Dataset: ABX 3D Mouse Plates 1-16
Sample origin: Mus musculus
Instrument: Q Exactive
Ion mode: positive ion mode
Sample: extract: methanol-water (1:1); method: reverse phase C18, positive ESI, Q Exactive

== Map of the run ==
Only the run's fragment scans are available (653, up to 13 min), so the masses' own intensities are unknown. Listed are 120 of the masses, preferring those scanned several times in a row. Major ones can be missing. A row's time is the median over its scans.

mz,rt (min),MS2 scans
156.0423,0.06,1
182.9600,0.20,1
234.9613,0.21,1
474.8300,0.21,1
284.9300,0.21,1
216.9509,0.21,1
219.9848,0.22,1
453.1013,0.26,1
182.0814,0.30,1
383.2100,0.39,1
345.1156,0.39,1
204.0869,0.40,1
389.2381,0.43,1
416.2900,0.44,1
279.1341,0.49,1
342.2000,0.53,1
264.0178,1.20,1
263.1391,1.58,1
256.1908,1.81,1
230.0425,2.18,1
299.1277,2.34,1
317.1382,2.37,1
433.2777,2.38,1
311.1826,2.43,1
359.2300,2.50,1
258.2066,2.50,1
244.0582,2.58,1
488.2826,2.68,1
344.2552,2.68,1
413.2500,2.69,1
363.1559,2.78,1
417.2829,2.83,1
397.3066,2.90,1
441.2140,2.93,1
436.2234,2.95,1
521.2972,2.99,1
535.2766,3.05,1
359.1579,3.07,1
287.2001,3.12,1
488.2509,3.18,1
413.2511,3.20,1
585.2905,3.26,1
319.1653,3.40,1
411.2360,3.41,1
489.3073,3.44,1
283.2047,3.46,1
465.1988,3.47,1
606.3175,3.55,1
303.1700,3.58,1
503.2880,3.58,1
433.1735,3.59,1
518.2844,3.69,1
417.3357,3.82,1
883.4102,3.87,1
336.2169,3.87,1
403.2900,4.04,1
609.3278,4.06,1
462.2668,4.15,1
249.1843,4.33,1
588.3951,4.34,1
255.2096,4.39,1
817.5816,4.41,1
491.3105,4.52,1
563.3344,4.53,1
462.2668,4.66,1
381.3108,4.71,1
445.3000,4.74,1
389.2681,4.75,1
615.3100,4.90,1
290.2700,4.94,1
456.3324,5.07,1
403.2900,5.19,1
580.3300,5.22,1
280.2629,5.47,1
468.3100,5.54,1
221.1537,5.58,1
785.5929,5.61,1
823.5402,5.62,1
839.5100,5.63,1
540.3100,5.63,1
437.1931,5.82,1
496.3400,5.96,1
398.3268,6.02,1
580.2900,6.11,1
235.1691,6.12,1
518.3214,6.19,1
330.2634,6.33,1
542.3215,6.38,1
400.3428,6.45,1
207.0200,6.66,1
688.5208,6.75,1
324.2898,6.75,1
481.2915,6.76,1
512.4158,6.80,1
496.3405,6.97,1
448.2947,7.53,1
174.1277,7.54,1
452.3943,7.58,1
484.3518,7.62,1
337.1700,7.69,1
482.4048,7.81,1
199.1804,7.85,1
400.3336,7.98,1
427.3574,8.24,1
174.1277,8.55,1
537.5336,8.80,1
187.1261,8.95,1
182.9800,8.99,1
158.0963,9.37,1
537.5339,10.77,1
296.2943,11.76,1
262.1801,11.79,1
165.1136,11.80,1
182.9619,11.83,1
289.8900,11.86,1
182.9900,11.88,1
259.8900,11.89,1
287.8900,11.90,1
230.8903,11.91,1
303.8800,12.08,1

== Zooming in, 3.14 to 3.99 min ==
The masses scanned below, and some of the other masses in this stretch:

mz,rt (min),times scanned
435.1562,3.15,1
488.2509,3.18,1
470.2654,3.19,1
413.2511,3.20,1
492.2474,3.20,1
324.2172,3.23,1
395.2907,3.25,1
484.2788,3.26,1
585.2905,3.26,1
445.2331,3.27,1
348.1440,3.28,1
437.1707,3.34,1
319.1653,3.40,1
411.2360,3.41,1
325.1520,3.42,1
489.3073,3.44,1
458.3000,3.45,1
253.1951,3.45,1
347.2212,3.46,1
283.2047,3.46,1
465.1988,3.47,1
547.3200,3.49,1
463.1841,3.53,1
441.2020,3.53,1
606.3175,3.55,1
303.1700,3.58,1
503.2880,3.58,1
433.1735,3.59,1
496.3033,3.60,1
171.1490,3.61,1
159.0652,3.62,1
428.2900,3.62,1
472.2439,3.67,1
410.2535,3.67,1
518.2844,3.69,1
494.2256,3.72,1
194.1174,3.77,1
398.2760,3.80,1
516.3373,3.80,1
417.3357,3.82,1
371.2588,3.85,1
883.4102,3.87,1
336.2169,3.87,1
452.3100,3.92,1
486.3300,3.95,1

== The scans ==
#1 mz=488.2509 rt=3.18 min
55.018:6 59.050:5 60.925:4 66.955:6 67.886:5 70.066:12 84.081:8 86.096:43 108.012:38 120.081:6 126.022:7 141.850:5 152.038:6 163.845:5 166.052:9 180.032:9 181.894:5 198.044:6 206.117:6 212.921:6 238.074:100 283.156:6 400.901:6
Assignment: C20H42NO10S+; most likely C20H41NO10S as [M+H]+. No structure assigned.
Possible structures for C20H41NO10S [M+H]+ (probability):
  CC(O)COC(C)COC(C)COC(C)COC(C)COC(C)C(=O)NCCS(=O)(=O)O (in silico) 16%
  not listed 84%

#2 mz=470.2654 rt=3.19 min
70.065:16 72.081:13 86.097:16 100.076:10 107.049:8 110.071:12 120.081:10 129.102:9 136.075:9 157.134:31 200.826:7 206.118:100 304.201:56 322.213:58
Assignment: Peaks explained: 322.213 C17H28N3O3+, 304.201 C17H26N3O2+, 206.118 C12H16NO2+, 157.134 C8H17N2O+. Best ion formula, uncertain: C26H36N3O5+.
Possible structures for C26H35N3O5 [M+H]+ (probability):
  O=CNCCCCN(CCCNC(=O)CCc1ccc(O)cc1)C(=O)CCc1ccc(O)cc1 (in silico) 13%
  not listed 87%

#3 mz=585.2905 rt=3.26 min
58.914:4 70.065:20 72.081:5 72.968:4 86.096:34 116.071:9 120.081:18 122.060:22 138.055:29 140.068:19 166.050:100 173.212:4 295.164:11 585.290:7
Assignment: By mass alone: 138.055 C7H8NO2+, 122.060 C7H8NO+, 120.081 C8H10N+, 86.096 C5H12N+, 70.065 C4H8N+. Possible markers: 120.081 (phenylalanine immonium), 86.096 (leucine or isoleucine immonium), 70.065 (proline immonium).

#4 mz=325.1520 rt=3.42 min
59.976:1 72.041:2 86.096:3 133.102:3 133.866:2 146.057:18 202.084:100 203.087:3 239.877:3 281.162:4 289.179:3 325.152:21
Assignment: C17H22N2NaO3+; most likely C17H22N2O3 as [M+Na]+. No structure assigned.

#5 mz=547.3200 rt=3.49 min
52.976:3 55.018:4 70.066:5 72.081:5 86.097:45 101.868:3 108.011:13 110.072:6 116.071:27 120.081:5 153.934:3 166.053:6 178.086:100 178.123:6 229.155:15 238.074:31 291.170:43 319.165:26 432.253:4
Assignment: Ranked ion formulas (unconfirmed): C30H47N2O5S+ 0.66. If C30H47N2O5S+: fragment formulas: 319.165 C17H23N2O4+, 291.170 C16H23N2O3+, 229.155 C11H21N2O3+, 178.086 C10H12NO2+, 116.071 C5H10NO2+, 86.097 C5H12N+.

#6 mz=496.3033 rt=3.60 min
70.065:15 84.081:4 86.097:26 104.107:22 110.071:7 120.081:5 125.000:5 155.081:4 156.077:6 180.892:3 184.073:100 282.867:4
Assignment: Assigned ions: 184.073 C5H15NO4P+, 86.097 C5H12N+. C23H47NO8P+; most likely C23H46NO8P as [M+H]+. No structure assigned.

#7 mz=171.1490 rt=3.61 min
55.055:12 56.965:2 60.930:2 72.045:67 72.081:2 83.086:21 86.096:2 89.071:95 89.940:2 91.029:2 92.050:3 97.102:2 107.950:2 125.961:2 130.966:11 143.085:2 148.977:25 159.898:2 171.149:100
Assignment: Fragment formulas: 89.071 C3H9N2O+, 83.086 C6H11+, 72.045 C3H6NO+, 55.055 C4H7+. C9H19N2O+; most likely C9H18N2O as [M+H]+. No structure assigned.
Possible structures for C9H18N2O [M+H]+ (probability):
  3-Cyclohexyl-1,1-dimethylurea, CN(C)C(=O)NC1CCCCC1 28%
  not listed 72%

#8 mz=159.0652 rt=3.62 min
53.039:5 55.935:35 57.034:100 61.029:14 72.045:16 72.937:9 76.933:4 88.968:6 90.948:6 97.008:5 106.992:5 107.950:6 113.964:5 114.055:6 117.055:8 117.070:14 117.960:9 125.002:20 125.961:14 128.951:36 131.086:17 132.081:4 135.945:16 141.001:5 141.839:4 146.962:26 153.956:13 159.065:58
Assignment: Peaks explained: 117.055 C5H9O3+, 61.029 C2H5O2+, 57.034 C3H5O+, 53.039 C4H5+. Best ion formula, uncertain: C7H11O4+.

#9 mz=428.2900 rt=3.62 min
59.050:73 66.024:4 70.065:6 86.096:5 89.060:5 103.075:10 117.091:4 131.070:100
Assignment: Ranked ion formulas (unconfirmed): C25H38N3O3+ 0.74. Top candidate: [M+H]+ of C25H37N3O3. If C25H38N3O3+: assigned ions: 131.070 C6H11O3+, 103.075 C5H11O2+, 59.050 C3H7O+.

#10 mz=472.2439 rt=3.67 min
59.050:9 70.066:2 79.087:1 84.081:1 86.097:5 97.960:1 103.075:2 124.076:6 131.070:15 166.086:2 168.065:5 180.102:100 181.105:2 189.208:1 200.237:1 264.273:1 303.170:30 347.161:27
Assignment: Best ion formula, uncertain: C25H34N3O6+. Another ion of the same compound would help confirm this.

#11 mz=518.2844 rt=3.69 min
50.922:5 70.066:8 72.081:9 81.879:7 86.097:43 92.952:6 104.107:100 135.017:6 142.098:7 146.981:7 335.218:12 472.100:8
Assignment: C23H46NNaO8P+; most likely C23H46NO8P as [M+Na]+. No structure assigned. Class: Glycerophospholipids. This scan alone may not settle the call.

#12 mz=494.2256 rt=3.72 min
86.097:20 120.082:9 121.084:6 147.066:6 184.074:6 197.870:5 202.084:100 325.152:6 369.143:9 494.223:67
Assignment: Ranked ion formulas (unconfirmed): C25H33N3NaO6+ 0.17. By mass alone: 120.082 C8H10N+, 86.097 C5H12N+.

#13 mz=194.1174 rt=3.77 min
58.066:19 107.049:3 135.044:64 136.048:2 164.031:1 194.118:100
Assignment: Fragments: 135.044 C8H7O2+, 58.066 C3H8N+. [M]+ of C11H16NO2; best candidate, uncertain: (4-carboxyphenyl)methyl-trimethylazanium, C[N+](C)(C)Cc1ccc(C(=O)O)cc1.
Possible structures for C11H16NO2 [M]+ (probability):
  (4-carboxyphenyl)methyl-trimethylazanium, C[N+](C)(C)Cc1ccc(C(=O)O)cc1 58%
  (3-carboxyphenyl)methyl-trimethylazanium, C[N+](C)(C)Cc1cccc(C(=O)O)c1 6%
  not listed 36%

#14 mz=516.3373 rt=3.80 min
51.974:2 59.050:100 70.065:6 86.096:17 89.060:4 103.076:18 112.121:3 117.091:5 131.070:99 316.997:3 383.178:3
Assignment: Ranked ion formulas (unconfirmed): C23H50NO11+ 0.71. If C23H50NO11+: peaks explained: 131.070 C6H11O3+, 59.050 C3H7O+.

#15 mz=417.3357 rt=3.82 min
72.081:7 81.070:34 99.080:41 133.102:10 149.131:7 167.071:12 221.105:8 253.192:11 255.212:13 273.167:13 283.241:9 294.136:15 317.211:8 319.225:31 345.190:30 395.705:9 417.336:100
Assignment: Peaks explained: 283.241 C21H31+, 255.212 C19H27+, 167.071 C9H11O3+, 133.102 C10H13+, 99.080 C6H11O+, 81.070 C6H9+. Best ion formula, uncertain: C27H45O3+.

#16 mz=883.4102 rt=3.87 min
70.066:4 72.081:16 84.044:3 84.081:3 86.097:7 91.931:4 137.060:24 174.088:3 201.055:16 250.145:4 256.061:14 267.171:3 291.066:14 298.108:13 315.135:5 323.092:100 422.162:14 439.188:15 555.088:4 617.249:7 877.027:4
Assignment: By mass alone: 86.097 C5H12N+, 72.081 C4H10N+.

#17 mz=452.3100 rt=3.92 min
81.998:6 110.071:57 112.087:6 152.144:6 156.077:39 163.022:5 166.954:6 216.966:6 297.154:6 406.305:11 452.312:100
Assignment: Fragments: 406.305 C23H40N3O3+, 156.077 C6H10N3O2+, 112.087 C5H10N3+, 110.071 C5H8N3+. C24H42N3O5+; most likely C24H41N3O5 as [M+H]+. No structure assigned.
Possible structures for C24H41N3O5 [M+H]+ (probability):
  O=C(O)CCCCCCCCCCCCCCCCC(=O)NC(Cc1cnc[nH]1)C(=O)O (in silico) 12%
  O=C(CCCCCCCC1OC1CCCCCCCCO)NC(Cc1cnc[nH]1)C(=O)O (in silico) 7%
  not listed 81%

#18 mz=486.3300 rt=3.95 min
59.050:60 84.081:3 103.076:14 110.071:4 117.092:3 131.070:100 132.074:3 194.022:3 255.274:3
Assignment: Ranked ion formulas (unconfirmed): C26H45N3NaO4+ 0.11. By mass alone: 131.070 C6H11O3+, 103.076 C5H11O2+, 59.050 C3H7O+.

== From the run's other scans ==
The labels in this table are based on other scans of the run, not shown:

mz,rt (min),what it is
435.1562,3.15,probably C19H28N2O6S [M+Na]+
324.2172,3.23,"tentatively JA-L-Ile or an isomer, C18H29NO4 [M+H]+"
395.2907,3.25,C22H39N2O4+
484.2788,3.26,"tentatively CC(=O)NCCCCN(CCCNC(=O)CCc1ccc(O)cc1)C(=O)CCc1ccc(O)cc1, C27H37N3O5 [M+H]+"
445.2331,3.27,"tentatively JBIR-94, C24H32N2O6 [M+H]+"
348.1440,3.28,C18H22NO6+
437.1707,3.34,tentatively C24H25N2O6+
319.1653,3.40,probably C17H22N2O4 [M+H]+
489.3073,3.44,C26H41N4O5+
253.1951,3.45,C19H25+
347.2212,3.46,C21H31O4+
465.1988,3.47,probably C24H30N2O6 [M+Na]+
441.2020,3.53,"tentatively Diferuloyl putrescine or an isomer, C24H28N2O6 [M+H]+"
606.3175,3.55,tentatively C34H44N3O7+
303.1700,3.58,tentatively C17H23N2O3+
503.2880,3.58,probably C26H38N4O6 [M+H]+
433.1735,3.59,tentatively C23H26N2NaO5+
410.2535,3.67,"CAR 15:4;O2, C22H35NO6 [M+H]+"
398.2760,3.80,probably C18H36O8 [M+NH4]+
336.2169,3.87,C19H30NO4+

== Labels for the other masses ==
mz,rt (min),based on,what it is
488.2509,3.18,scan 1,probably C20H41NO10S [M+H]+
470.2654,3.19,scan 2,tentatively C26H36N3O5+
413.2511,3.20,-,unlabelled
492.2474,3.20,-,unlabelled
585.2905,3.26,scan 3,unlabelled
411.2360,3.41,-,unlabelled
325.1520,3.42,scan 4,probably C17H22N2O3 [M+Na]+
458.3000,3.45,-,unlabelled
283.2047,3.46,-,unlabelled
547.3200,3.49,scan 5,unlabelled
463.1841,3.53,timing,probably [M+Na]+ of the molecule that gives 441.2020 (tentatively Diferuloyl putrescine or an isomer)
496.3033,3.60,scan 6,probably C23H46NO8P [M+H]+
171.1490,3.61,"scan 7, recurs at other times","probably C9H18N2O [M+H]+ (perhaps background, or a peak's tail)"
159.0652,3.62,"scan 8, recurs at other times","tentatively C7H11O4+ (perhaps background, or a peak's tail)"
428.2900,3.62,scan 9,unlabelled
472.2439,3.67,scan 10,tentatively C25H34N3O6+
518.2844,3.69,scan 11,probably C23H46NO8P [M+Na]+
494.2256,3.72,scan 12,unlabelled
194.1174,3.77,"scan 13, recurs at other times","tentatively (4-carboxyphenyl)methyl-trimethylazanium, C11H16NO2 [M]+, usually a lab contaminant (perhaps background, or a peak's tail)"
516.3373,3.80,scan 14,unlabelled
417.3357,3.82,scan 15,tentatively C27H45O3+
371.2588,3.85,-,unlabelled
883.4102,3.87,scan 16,unlabelled
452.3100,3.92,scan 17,probably C24H41N3O5 [M+H]+
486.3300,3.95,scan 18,unlabelled

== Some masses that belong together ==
- At 3.53 min, 2 masses probably come from one molecule, tentatively Diferuloyl putrescine or an isomer (C24H28N2O6): 441.2020 [M+H]+ and 463.1841 [M+Na]+.